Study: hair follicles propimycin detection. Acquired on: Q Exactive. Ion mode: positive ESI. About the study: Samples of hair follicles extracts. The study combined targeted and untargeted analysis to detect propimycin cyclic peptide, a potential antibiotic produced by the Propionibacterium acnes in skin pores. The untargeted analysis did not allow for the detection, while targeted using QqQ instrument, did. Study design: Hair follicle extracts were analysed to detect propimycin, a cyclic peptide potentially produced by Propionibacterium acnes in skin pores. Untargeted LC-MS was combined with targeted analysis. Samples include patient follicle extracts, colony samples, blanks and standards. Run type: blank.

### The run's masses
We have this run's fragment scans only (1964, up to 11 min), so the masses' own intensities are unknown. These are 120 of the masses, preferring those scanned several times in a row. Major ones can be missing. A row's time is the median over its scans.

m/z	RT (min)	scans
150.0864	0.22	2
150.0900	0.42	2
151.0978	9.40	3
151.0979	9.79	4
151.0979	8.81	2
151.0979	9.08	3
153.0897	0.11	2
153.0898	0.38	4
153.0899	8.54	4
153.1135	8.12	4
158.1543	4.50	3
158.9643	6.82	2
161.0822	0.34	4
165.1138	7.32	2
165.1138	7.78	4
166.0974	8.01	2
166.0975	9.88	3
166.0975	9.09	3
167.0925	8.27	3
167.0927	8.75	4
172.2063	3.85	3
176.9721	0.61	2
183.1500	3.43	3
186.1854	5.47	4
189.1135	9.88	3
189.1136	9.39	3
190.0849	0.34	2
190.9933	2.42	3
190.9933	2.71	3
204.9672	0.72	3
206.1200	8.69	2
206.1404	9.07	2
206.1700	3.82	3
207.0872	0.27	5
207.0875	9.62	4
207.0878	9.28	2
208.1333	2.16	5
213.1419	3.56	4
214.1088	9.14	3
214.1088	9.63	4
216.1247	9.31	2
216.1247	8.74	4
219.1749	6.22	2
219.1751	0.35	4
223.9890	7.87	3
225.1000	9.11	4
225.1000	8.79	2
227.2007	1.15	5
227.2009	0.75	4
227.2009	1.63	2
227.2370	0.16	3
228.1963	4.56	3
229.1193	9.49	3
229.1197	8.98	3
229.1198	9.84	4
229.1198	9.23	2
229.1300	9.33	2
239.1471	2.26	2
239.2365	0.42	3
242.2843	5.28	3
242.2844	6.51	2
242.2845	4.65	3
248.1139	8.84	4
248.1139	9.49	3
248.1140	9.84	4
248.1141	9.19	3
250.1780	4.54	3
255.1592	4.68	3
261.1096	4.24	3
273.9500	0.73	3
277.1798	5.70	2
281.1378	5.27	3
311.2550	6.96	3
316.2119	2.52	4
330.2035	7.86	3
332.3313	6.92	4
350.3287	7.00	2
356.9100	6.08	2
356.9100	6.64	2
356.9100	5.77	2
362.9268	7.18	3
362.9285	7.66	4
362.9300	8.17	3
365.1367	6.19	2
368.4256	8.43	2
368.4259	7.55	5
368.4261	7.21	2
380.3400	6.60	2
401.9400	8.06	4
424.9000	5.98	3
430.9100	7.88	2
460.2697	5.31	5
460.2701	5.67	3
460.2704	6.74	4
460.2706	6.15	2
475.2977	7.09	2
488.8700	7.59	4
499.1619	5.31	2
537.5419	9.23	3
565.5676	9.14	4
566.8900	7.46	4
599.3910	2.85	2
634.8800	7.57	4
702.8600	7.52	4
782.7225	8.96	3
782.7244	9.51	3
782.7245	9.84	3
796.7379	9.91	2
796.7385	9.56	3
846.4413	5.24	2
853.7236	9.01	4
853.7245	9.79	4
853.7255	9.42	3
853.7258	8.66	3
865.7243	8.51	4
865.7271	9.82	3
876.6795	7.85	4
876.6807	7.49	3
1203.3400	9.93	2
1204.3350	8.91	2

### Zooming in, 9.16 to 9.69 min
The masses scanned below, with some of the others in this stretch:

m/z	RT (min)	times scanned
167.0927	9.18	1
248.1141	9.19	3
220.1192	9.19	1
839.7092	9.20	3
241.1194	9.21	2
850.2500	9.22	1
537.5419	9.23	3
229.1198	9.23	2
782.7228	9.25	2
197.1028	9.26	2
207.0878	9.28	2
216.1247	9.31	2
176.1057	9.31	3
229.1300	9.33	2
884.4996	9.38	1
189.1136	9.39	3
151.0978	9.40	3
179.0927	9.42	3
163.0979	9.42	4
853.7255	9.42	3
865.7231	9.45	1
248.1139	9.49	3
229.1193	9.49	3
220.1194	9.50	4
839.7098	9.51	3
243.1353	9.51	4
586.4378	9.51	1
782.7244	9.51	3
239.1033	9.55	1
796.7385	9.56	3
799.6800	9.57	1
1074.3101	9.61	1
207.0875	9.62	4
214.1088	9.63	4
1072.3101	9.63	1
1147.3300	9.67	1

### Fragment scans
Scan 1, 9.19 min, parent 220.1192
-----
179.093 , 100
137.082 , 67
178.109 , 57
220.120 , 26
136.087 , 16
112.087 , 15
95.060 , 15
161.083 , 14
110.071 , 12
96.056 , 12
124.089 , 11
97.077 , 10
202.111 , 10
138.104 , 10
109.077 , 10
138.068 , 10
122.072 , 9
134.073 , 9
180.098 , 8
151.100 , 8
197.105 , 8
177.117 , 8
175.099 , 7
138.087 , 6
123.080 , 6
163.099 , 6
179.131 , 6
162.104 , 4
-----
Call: Tentative composition C10H14N5O+. Confidence 0.69.
Peaks:
  m/z 220.120 precursor
  m/z 179.093 C8H11N4O+ (loss of C2H3N)
  m/z 178.109 C8H12N5+ (loss of C2H2O)
  m/z 175.099 C9H11N4+ (loss of CH3NO)
  m/z 162.104 C9H12N3+ (loss of CH2N2O)
  m/z 161.083 C8H9N4+ (loss of C2H5NO)
  m/z 138.068 C6H8N3O+ (loss of C4H6N2)
  m/z 137.082 C6H9N4+ (loss of C4H5NO)
  m/z 136.087 C7H10N3+ (loss of C3H4N2O)
  m/z 122.072 C6H8N3+ (loss of C4H6N2O)
  m/z 112.087 C5H10N3+ (loss of C5H4N2O)
  m/z 110.071 C5H8N3+ (loss of C5H6N2O)
  m/z 109.077 C6H9N2+ (loss of C4H5N3O)
  m/z 97.077 C5H9N2+ (loss of C5H5N3O)
  m/z 96.056 C4H6N3+ (loss of C6H8N2O)
  m/z 95.060 C5H7N2+ (loss of C5H7N3O)

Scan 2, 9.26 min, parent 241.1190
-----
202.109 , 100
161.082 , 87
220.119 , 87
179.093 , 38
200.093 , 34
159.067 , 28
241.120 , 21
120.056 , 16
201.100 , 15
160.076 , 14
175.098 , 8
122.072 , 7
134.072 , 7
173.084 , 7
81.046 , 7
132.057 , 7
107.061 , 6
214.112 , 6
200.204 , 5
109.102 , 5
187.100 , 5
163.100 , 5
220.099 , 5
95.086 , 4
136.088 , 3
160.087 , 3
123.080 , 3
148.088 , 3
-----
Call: Fragments with one fitting formula: 109.102 C8H13+, 81.046 C4H5N2+. No formula scored well. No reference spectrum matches.

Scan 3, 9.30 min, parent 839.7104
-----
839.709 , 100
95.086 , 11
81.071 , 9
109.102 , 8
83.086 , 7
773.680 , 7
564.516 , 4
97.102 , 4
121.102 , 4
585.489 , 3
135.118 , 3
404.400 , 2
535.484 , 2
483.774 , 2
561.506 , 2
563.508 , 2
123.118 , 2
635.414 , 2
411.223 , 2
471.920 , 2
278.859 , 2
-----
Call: Tentative composition C52H96NaO6+.
Peaks:
  m/z 839.709 precursor
  m/z 563.508 C36H67O4+
  m/z 535.484 C36H64NaO+
  m/z 135.118 C10H15+
  m/z 123.118 C9H15+
  m/z 121.102 C9H13+
  m/z 109.102 C8H13+
  m/z 97.102 C7H13+
  m/z 95.086 C7H11+
  m/z 83.086 C6H11+
  m/z 81.071 C6H9+

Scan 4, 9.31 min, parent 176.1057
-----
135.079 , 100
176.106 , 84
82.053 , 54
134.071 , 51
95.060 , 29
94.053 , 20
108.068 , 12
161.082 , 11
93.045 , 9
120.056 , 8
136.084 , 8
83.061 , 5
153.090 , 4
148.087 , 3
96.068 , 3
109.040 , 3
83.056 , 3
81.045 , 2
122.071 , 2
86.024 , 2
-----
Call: Tentative composition C9H15NNaO+. This ion alone may not settle the call. Confidence 0.62.

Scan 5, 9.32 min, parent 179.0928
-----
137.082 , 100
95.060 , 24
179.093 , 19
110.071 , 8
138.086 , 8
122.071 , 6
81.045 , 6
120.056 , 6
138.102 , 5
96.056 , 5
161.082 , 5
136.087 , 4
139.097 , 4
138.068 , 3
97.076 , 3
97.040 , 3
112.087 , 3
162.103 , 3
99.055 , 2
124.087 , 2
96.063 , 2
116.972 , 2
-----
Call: Ion C8H11N4O+, likely [M+H]+ of C8H10N4O; structure open. Confidence 0.84.
Peaks:
  m/z 179.093 precursor
  m/z 161.082 C8H9N4+ (loss of H2O)
  m/z 137.082 C6H9N4+ (loss of C2H2O)
  m/z 136.087 C7H10N3+ (loss of HNCO)
  m/z 122.071 C6H8N3+ (loss of C2H3NO)
  m/z 120.056 C6H6N3+ (loss of C2H5NO)
  m/z 110.071 C5H8N3+ (loss of C3H3NO)
  m/z 96.056 C4H6N3+ (loss of C4H5NO)
  m/z 95.060 C5H7N2+ (loss of C3H4N2O)
  m/z 81.045 C4H5N2+ (loss of C4H6N2O)

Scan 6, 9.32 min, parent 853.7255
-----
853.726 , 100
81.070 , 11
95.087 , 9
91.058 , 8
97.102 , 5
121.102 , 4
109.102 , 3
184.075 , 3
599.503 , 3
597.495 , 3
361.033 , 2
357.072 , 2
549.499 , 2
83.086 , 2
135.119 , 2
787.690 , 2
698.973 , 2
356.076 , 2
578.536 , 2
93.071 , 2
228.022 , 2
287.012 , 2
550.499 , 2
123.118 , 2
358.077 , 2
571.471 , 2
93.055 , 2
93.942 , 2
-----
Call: Tentative composition C53H98NaO6+.
Peaks:
  m/z 853.726 precursor
  m/z 549.499 C37H66NaO+
  m/z 135.119 C10H15+
  m/z 123.118 C9H15+
  m/z 121.102 C9H13+
  m/z 109.102 C8H13+
  m/z 97.102 C7H13+
  m/z 95.087 C7H11+
  m/z 93.071 C7H9+
  m/z 93.055 C3H9O3+
  m/z 83.086 C6H11+
  m/z 81.070 C6H9+

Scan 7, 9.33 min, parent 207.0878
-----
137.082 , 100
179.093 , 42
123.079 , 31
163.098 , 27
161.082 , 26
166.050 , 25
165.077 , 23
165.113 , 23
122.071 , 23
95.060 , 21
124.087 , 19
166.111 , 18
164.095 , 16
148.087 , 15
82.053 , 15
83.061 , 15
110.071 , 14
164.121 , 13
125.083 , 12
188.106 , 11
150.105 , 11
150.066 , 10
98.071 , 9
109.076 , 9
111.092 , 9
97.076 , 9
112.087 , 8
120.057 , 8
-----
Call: Tentative composition C9H11N4O2+. Confidence 0.59.
Peaks:
  m/z 179.093 C8H11N4O+ (loss of CO)
  m/z 165.077 C7H9N4O+ (loss of C2H2O)
  m/z 163.098 C8H11N4+ (loss of CO2)
  m/z 161.082 C8H9N4+ (loss of CH2O2)
  m/z 150.066 C7H8N3O+ (loss of C2H3NO)
  m/z 148.087 C8H10N3+ (loss of CHNO2)
  m/z 137.082 C6H9N4+ (loss of C3H2O2)
  m/z 124.087 C6H10N3+ (loss of C3HNO2)
  m/z 122.071 C6H8N3+ (loss of C3H3NO2)
  m/z 111.092 C6H11N2+ (loss of C3N2O2)
  m/z 110.071 C5H8N3+ (loss of C4H3NO2)
  m/z 109.076 C6H9N2+ (loss of C3H2N2O2)
  m/z 98.071 C4H8N3+ (loss of C5H3NO2)
  m/z 97.076 C5H9N2+ (loss of C4H2N2O2)
  m/z 95.060 C5H7N2+ (loss of C4H4N2O2)
  m/z 83.061 C4H7N2+ (loss of C5H4N2O2)

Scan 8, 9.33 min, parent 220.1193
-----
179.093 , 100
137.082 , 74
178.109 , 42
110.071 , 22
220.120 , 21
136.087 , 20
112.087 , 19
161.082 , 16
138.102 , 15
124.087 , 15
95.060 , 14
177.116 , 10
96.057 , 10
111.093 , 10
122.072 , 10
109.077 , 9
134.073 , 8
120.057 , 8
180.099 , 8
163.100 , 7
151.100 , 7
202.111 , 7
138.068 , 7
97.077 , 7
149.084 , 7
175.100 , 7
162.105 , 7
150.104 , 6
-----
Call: Tentative composition C10H14N5O+. Confidence 0.88.
Peaks:
  m/z 220.120 precursor
  m/z 179.093 C8H11N4O+ (loss of C2H3N)
  m/z 178.109 C8H12N5+ (loss of C2H2O)
  m/z 177.116 C9H13N4+ (loss of HNCO)
  m/z 161.082 C8H9N4+ (loss of C2H5NO)
  m/z 138.102 C7H12N3+ (loss of C3H2N2O)
  m/z 138.068 C6H8N3O+ (loss of C4H6N2)
  m/z 137.082 C6H9N4+ (loss of C4H5NO)
  m/z 136.087 C7H10N3+ (loss of C3H4N2O)
  m/z 124.087 C6H10N3+ (loss of C4H4N2O)
  m/z 122.072 C6H8N3+ (loss of C4H6N2O)
  m/z 112.087 C5H10N3+ (loss of C5H4N2O)
  m/z 111.093 C6H11N2+ (loss of C4H3N3O)
  m/z 110.071 C5H8N3+ (loss of C5H6N2O)
  m/z 109.077 C6H9N2+ (loss of C4H5N3O)
  m/z 97.077 C5H9N2+ (loss of C5H5N3O)
  m/z 96.057 C4H6N3+ (loss of C6H8N2O)
  m/z 95.060 C5H7N2+ (loss of C5H7N3O)

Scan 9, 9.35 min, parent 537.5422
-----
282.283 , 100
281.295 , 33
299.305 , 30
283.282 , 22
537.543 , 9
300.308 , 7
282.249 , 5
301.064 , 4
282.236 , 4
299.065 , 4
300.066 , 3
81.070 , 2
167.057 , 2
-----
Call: Composition C34H69N2O2+; not identified further. This scan alone may not settle the call.

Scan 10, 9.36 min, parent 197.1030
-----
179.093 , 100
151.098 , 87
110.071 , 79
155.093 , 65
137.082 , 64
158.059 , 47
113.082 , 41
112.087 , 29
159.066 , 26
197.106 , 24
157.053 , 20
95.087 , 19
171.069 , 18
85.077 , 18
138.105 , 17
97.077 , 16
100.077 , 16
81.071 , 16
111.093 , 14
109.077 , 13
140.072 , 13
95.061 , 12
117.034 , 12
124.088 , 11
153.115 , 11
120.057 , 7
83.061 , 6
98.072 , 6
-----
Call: Ion C8H13N4O2+, likely [M+H]+ of C8H12N4O2; structure open. Confidence 0.81.
Peaks:
  m/z 179.093 C8H11N4O+ (loss of H2O)
  m/z 155.093 C6H11N4O+ (loss of C2H2O)
  m/z 153.115 C7H13N4+ (loss of CO2)
  m/z 151.098 C7H11N4+ (loss of CH2O2)
  m/z 140.072 C7H10NO2+ (loss of CH3N3)
  m/z 137.082 C6H9N4+ (loss of C2H4O2)
  m/z 113.082 C4H9N4+ (loss of C4H4O2)
  m/z 112.087 C5H10N3+ (loss of C3H3NO2)
  m/z 111.093 C6H11N2+ (loss of C2H2N2O2)
  m/z 110.071 C5H8N3+ (loss of C3H5NO2)
  m/z 109.077 C6H9N2+ (loss of C2H4N2O2)
  m/z 100.077 C5H10NO+ (loss of C3H3N3O)
  m/z 98.072 C4H8N3+ (loss of C4H5NO2)
  m/z 97.077 C5H9N2+ (loss of C3H4N2O2)
  m/z 95.061 C5H7N2+ (loss of C3H6N2O2)
  m/z 85.077 C4H9N2+ (loss of C4H4N2O2)
  m/z 83.061 C4H7N2+ (loss of C4H6N2O2)
  m/z 81.071 C6H9+ (loss of C2H4N4O2)
Possible structures for C8H12N4O2 [M+H]+ (probability):
  2-acetamido-3-(1H-imidazol-5-yl)propanamide, CC(=O)NC(Cc1cnc[nH]1)C(N)=O (0.09)
  N-acetyl-2-amino-3-(1H-imidazol-5-yl)propanamide, CC(=O)NC(=O)C(N)Cc1cnc[nH]1 (0.06)
  CC(=N)NC(Cc1cnc[nH]1)C(=O)O (in silico) (0.03)
  other (0.82)

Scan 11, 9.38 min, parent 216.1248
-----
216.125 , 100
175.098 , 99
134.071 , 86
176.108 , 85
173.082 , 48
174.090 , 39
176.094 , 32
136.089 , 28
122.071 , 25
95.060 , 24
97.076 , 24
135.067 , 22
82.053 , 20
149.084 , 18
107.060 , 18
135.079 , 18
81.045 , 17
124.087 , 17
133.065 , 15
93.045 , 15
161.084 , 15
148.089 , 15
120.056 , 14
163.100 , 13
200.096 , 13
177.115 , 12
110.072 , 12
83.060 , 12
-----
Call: Tentative composition C9H15N5Na+. This ion alone may not settle the call. Confidence 0.63.
Peaks:
  m/z 175.098 C9H11N4+
  m/z 161.084 C8H9N4+
  m/z 149.084 C7H9N4+ (loss of C2H6NNa)
  m/z 136.089 C7H10N3+ (loss of C2H5N2Na)
  m/z 135.067 C6H7N4+ (loss of C3H8NNa)
  m/z 134.071 C7H8N3+ (loss of C2H7N2Na)
  m/z 124.087 C6H10N3+ (loss of C3H5N2Na)
  m/z 122.071 C6H8N3+ (loss of C3H7N2Na)
  m/z 120.056 C6H6N3+ (loss of C3H9N2Na)
  m/z 110.072 C5H8N3+ (loss of C4H7N2Na)
  m/z 107.060 C6H7N2+ (loss of C3H8N3Na)
  m/z 97.076 C5H9N2+ (loss of C4H6N3Na)
  m/z 95.060 C5H7N2+ (loss of C4H8N3Na)
  m/z 93.045 C5H5N2+ (loss of C4H10N3Na)
  m/z 83.060 C4H7N2+ (loss of C5H8N3Na)
  m/z 81.045 C4H5N2+ (loss of C5H10N3Na)

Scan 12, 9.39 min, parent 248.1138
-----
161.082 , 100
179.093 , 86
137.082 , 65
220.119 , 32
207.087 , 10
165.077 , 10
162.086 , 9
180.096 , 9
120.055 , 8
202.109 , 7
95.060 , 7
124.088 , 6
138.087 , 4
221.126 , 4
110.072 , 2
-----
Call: Tentative composition C11H14N5O2+. Confidence 0.61.
Peaks:
  m/z 220.119 C10H14N5O+ (loss of CO)
  m/z 207.087 C9H11N4O2+ (loss of C2H3N)
  m/z 202.109 C10H12N5+ (loss of CH2O2)
  m/z 179.093 C8H11N4O+ (loss of C3H3NO)
  m/z 165.077 C7H9N4O+ (loss of C4H5NO)
  m/z 161.082 C8H9N4+ (loss of C3H5NO2)
  m/z 137.082 C6H9N4+ (loss of C5H5NO2)
  m/z 120.055 C6H6N3+ (loss of C5H8N2O2)
  m/z 95.060 C5H7N2+ (loss of C6H7N3O2)

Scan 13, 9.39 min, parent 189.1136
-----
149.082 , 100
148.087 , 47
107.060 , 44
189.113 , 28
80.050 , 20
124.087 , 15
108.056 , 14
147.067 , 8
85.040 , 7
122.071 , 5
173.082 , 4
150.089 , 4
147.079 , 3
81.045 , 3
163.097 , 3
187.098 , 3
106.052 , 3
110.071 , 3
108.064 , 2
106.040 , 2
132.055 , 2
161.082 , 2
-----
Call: Tentative composition C10H13N4+. This scan alone may not settle the call. Confidence 0.86.
Peaks:
  m/z 189.113 precursor
  m/z 173.082 C9H9N4+ (loss of CH4)
  m/z 149.082 C7H9N4+ (loss of C3H4)
  m/z 148.087 C8H10N3+ (loss of C2H3N)
  m/z 147.067 C7H7N4+ (loss of C3H6)
  m/z 124.087 C6H10N3+ (loss of C4H3N)
  m/z 122.071 C6H8N3+ (loss of C4H5N)
  m/z 108.056 C5H6N3+ (loss of C5H7N)
  m/z 107.060 C6H7N2+ (loss of C4H6N2)
  m/z 80.050 C5H6N+ (loss of C5H7N3)

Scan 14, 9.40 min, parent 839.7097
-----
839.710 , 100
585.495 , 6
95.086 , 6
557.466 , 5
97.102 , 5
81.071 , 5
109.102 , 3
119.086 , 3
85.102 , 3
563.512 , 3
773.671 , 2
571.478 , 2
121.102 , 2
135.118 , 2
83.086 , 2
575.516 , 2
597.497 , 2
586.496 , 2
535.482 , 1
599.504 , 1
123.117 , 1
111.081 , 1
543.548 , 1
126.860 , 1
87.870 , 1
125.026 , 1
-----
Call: Composition C52H96NaO6+; not identified further. This ion alone may not settle the call. Confidence 0.97.
Peaks:
  m/z 839.710 precursor
  m/z 575.516 C39H68NaO+
  m/z 571.478 C37H63O4+
  m/z 563.512 C38H68NaO+
  m/z 535.482 C36H64NaO+
  m/z 135.118 C10H15+
  m/z 123.117 C9H15+
  m/z 121.102 C9H13+
  m/z 119.086 C9H11+
  m/z 111.081 C7H11O+
  m/z 109.102 C8H13+
  m/z 97.102 C7H13+
  m/z 95.086 C7H11+
  m/z 85.102 C6H13+
  m/z 83.086 C6H11+
  m/z 81.071 C6H9+

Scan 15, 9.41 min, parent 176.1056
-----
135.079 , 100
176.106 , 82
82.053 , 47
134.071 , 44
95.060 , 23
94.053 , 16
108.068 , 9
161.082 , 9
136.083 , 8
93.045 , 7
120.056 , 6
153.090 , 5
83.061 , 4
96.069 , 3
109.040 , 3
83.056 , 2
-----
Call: Tentative composition C9H15NNaO+. This ion alone may not settle the call. Confidence 0.88.

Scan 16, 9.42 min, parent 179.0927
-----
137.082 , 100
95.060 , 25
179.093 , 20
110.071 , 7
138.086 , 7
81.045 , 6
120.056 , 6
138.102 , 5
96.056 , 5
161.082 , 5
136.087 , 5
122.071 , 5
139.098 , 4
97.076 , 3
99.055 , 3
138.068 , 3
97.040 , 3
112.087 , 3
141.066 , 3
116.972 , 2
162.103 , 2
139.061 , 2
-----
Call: Ion C8H11N4O+, likely [M+H]+ of C8H10N4O; structure open. Confidence 0.84.
Peaks:
  m/z 179.093 precursor
  m/z 161.082 C8H9N4+ (loss of H2O)
  m/z 137.082 C6H9N4+ (loss of C2H2O)
  m/z 136.087 C7H10N3+ (loss of HNCO)
  m/z 122.071 C6H8N3+ (loss of C2H3NO)
  m/z 120.056 C6H6N3+ (loss of C2H5NO)
  m/z 110.071 C5H8N3+ (loss of C3H3NO)
  m/z 96.056 C4H6N3+ (loss of C4H5NO)
  m/z 95.060 C5H7N2+ (loss of C3H4N2O)
  m/z 81.045 C4H5N2+ (loss of C4H6N2O)

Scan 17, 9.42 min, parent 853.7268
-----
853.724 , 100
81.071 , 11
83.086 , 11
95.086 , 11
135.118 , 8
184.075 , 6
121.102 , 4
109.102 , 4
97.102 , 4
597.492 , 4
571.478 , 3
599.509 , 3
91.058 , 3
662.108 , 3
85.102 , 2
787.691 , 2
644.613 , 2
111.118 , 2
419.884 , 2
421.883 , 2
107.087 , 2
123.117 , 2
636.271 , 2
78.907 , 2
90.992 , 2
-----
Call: Fragments with one fitting formula: 135.118 C10H15+, 123.117 C9H15+, 121.102 C9H13+, 111.118 C8H15+, 109.102 C8H13+, 107.087 C8H11+, 97.102 C7H13+, 95.086 C7H11+, 85.102 C6H13+, 83.086 C6H11+, 81.071 C6H9+. No formula scored well. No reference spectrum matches.

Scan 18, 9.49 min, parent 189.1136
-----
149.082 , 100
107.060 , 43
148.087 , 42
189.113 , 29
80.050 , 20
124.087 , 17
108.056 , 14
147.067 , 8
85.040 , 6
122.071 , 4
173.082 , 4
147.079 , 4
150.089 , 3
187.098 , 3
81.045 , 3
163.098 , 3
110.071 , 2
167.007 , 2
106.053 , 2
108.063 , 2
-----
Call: Tentative composition C10H13N4+. This scan alone may not settle the call. Confidence 0.86.
Peaks:
  m/z 189.113 precursor
  m/z 173.082 C9H9N4+ (loss of CH4)
  m/z 149.082 C7H9N4+ (loss of C3H4)
  m/z 148.087 C8H10N3+ (loss of C2H3N)
  m/z 147.067 C7H7N4+ (loss of C3H6)
  m/z 124.087 C6H10N3+ (loss of C4H3N)
  m/z 122.071 C6H8N3+ (loss of C4H5N)
  m/z 108.056 C5H6N3+ (loss of C5H7N)
  m/z 107.060 C6H7N2+ (loss of C4H6N2)
  m/z 80.050 C5H6N+ (loss of C5H7N3)

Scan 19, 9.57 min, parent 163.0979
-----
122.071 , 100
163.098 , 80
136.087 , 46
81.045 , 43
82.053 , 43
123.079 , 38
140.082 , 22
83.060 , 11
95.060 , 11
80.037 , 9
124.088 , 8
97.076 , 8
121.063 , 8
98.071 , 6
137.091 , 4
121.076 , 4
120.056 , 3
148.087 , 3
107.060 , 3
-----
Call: Composition C8H11N4+; not identified further. Confidence 1.00.
Peaks:
  m/z 163.098 precursor
  m/z 136.087 C7H10N3+ (loss of HCN)
  m/z 124.088 C6H10N3+ (loss of C2HN)
  m/z 122.071 C6H8N3+ (loss of C2H3N)
  m/z 98.071 C4H8N3+ (loss of C4H3N)
  m/z 97.076 C5H9N2+ (loss of C3H2N2)
  m/z 95.060 C5H7N2+ (loss of C3H4N2)
  m/z 83.060 C4H7N2+ (loss of C4H4N2)
  m/z 81.045 C4H5N2+ (loss of C4H6N2)

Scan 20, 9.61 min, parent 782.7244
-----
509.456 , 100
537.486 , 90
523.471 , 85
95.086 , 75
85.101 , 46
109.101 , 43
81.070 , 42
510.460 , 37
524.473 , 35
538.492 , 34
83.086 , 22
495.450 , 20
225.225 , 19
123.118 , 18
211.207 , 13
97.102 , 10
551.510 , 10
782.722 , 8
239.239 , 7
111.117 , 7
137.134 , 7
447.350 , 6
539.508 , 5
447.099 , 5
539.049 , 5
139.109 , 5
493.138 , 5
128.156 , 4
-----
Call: Composition C48H96NO6+; not identified further. Confidence 1.00.
Peaks:
  m/z 782.722 precursor
  m/z 551.510 C35H67O4+
  m/z 539.508 C34H67O4+
  m/z 537.486 C34H65O4+
  m/z 523.471 C33H63O4+
  m/z 509.456 C32H61O4+
  m/z 239.239 C16H31O+
  m/z 211.207 C14H27O+
  m/z 137.134 C10H17+
  m/z 123.118 C9H15+
  m/z 111.117 C8H15+
  m/z 109.101 C8H13+
  m/z 97.102 C7H13+
  m/z 95.086 C7H11+
  m/z 85.101 C6H13+
  m/z 83.086 C6H11+
  m/z 81.070 C6H9+

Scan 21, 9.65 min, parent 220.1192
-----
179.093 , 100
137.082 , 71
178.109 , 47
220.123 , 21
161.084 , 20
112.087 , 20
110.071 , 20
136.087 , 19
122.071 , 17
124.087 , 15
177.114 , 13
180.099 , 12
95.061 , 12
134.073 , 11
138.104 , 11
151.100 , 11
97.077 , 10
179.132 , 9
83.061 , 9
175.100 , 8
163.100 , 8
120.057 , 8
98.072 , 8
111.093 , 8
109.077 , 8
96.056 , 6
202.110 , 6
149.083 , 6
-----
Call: Composition C10H14N5O+; not identified further. Confidence 0.99.
Peaks:
  m/z 202.110 C10H12N5+ (loss of H2O)
  m/z 179.093 C8H11N4O+ (loss of C2H3N)
  m/z 178.109 C8H12N5+ (loss of C2H2O)
  m/z 149.083 C7H9N4+ (loss of C3H5NO)
  m/z 137.082 C6H9N4+ (loss of C4H5NO)
  m/z 136.087 C7H10N3+ (loss of C3H4N2O)
  m/z 124.087 C6H10N3+ (loss of C4H4N2O)
  m/z 122.071 C6H8N3+ (loss of C4H6N2O)
  m/z 120.057 C6H6N3+ (loss of C4H8N2O)
  m/z 112.087 C5H10N3+ (loss of C5H4N2O)
  m/z 111.093 C6H11N2+ (loss of C4H3N3O)
  m/z 110.071 C5H8N3+ (loss of C5H6N2O)
  m/z 109.077 C6H9N2+ (loss of C4H5N3O)
  m/z 98.072 C4H8N3+ (loss of C6H6N2O)
  m/z 97.077 C5H9N2+ (loss of C5H5N3O)
  m/z 96.056 C4H6N3+ (loss of C6H8N2O)
  m/z 95.061 C5H7N2+ (loss of C5H7N3O)
  m/z 83.061 C4H7N2+ (loss of C6H7N3O)

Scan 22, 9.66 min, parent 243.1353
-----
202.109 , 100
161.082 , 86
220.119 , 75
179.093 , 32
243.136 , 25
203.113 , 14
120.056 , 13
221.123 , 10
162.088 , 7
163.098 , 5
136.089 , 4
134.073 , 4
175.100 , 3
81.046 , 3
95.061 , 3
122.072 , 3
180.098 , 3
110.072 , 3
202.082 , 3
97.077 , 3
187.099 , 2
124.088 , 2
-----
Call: Composition C12H15N6+; not identified further. This ion alone may not settle the call. Confidence 0.97.
Peaks:
  m/z 243.136 precursor
  m/z 202.109 C10H12N5+ (loss of C2H3N)
  m/z 163.098 C8H11N4+ (loss of C4H4N2)
  m/z 161.082 C8H9N4+ (loss of C4H6N2)
  m/z 136.089 C7H10N3+ (loss of C5H5N3)
  m/z 134.073 C7H8N3+ (loss of C5H7N3)
  m/z 120.056 C6H6N3+ (loss of C6H9N3)

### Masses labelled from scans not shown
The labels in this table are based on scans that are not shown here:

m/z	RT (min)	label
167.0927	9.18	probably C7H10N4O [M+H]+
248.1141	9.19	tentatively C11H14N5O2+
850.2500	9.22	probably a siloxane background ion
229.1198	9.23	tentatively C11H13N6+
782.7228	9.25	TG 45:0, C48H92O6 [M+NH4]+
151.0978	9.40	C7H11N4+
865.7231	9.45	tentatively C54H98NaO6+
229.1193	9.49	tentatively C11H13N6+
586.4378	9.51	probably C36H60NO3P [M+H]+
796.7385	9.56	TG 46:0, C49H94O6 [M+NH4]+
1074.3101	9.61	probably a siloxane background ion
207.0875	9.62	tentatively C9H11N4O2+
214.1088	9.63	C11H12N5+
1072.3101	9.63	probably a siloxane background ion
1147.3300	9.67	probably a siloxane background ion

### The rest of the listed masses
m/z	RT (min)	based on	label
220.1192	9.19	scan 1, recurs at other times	tentatively C10H14N5O+ (perhaps background, or a peak's tail)
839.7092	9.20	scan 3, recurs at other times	tentatively C52H96NaO6+ (perhaps background, or a peak's tail)
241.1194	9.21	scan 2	unknown
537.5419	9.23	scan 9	probably C34H69N2O2+
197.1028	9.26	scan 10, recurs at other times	probably C8H12N4O2 [M+H]+ (perhaps background, or a peak's tail)
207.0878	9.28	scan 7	tentatively C9H11N4O2+
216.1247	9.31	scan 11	tentatively C9H15N5Na+
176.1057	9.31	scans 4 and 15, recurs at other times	tentatively C9H15NNaO+ (perhaps background, or a peak's tail)
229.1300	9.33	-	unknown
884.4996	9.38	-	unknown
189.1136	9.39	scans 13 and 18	tentatively C10H13N4+
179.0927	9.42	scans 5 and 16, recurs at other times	probably C8H10N4O [M+H]+ (perhaps background, or a peak's tail)
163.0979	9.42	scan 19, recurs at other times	C8H11N4+ (perhaps background, or a peak's tail)
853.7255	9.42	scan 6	tentatively C53H98NaO6+
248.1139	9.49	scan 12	tentatively C11H14N5O2+
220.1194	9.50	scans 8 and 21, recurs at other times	tentatively C10H14N5O+ (perhaps background, or a peak's tail)
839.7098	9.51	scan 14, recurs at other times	probably C52H96NaO6+ (perhaps background, or a peak's tail)
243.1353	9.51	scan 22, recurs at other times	probably C12H15N6+ (perhaps background, or a peak's tail)
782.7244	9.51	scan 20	C48H96NO6+
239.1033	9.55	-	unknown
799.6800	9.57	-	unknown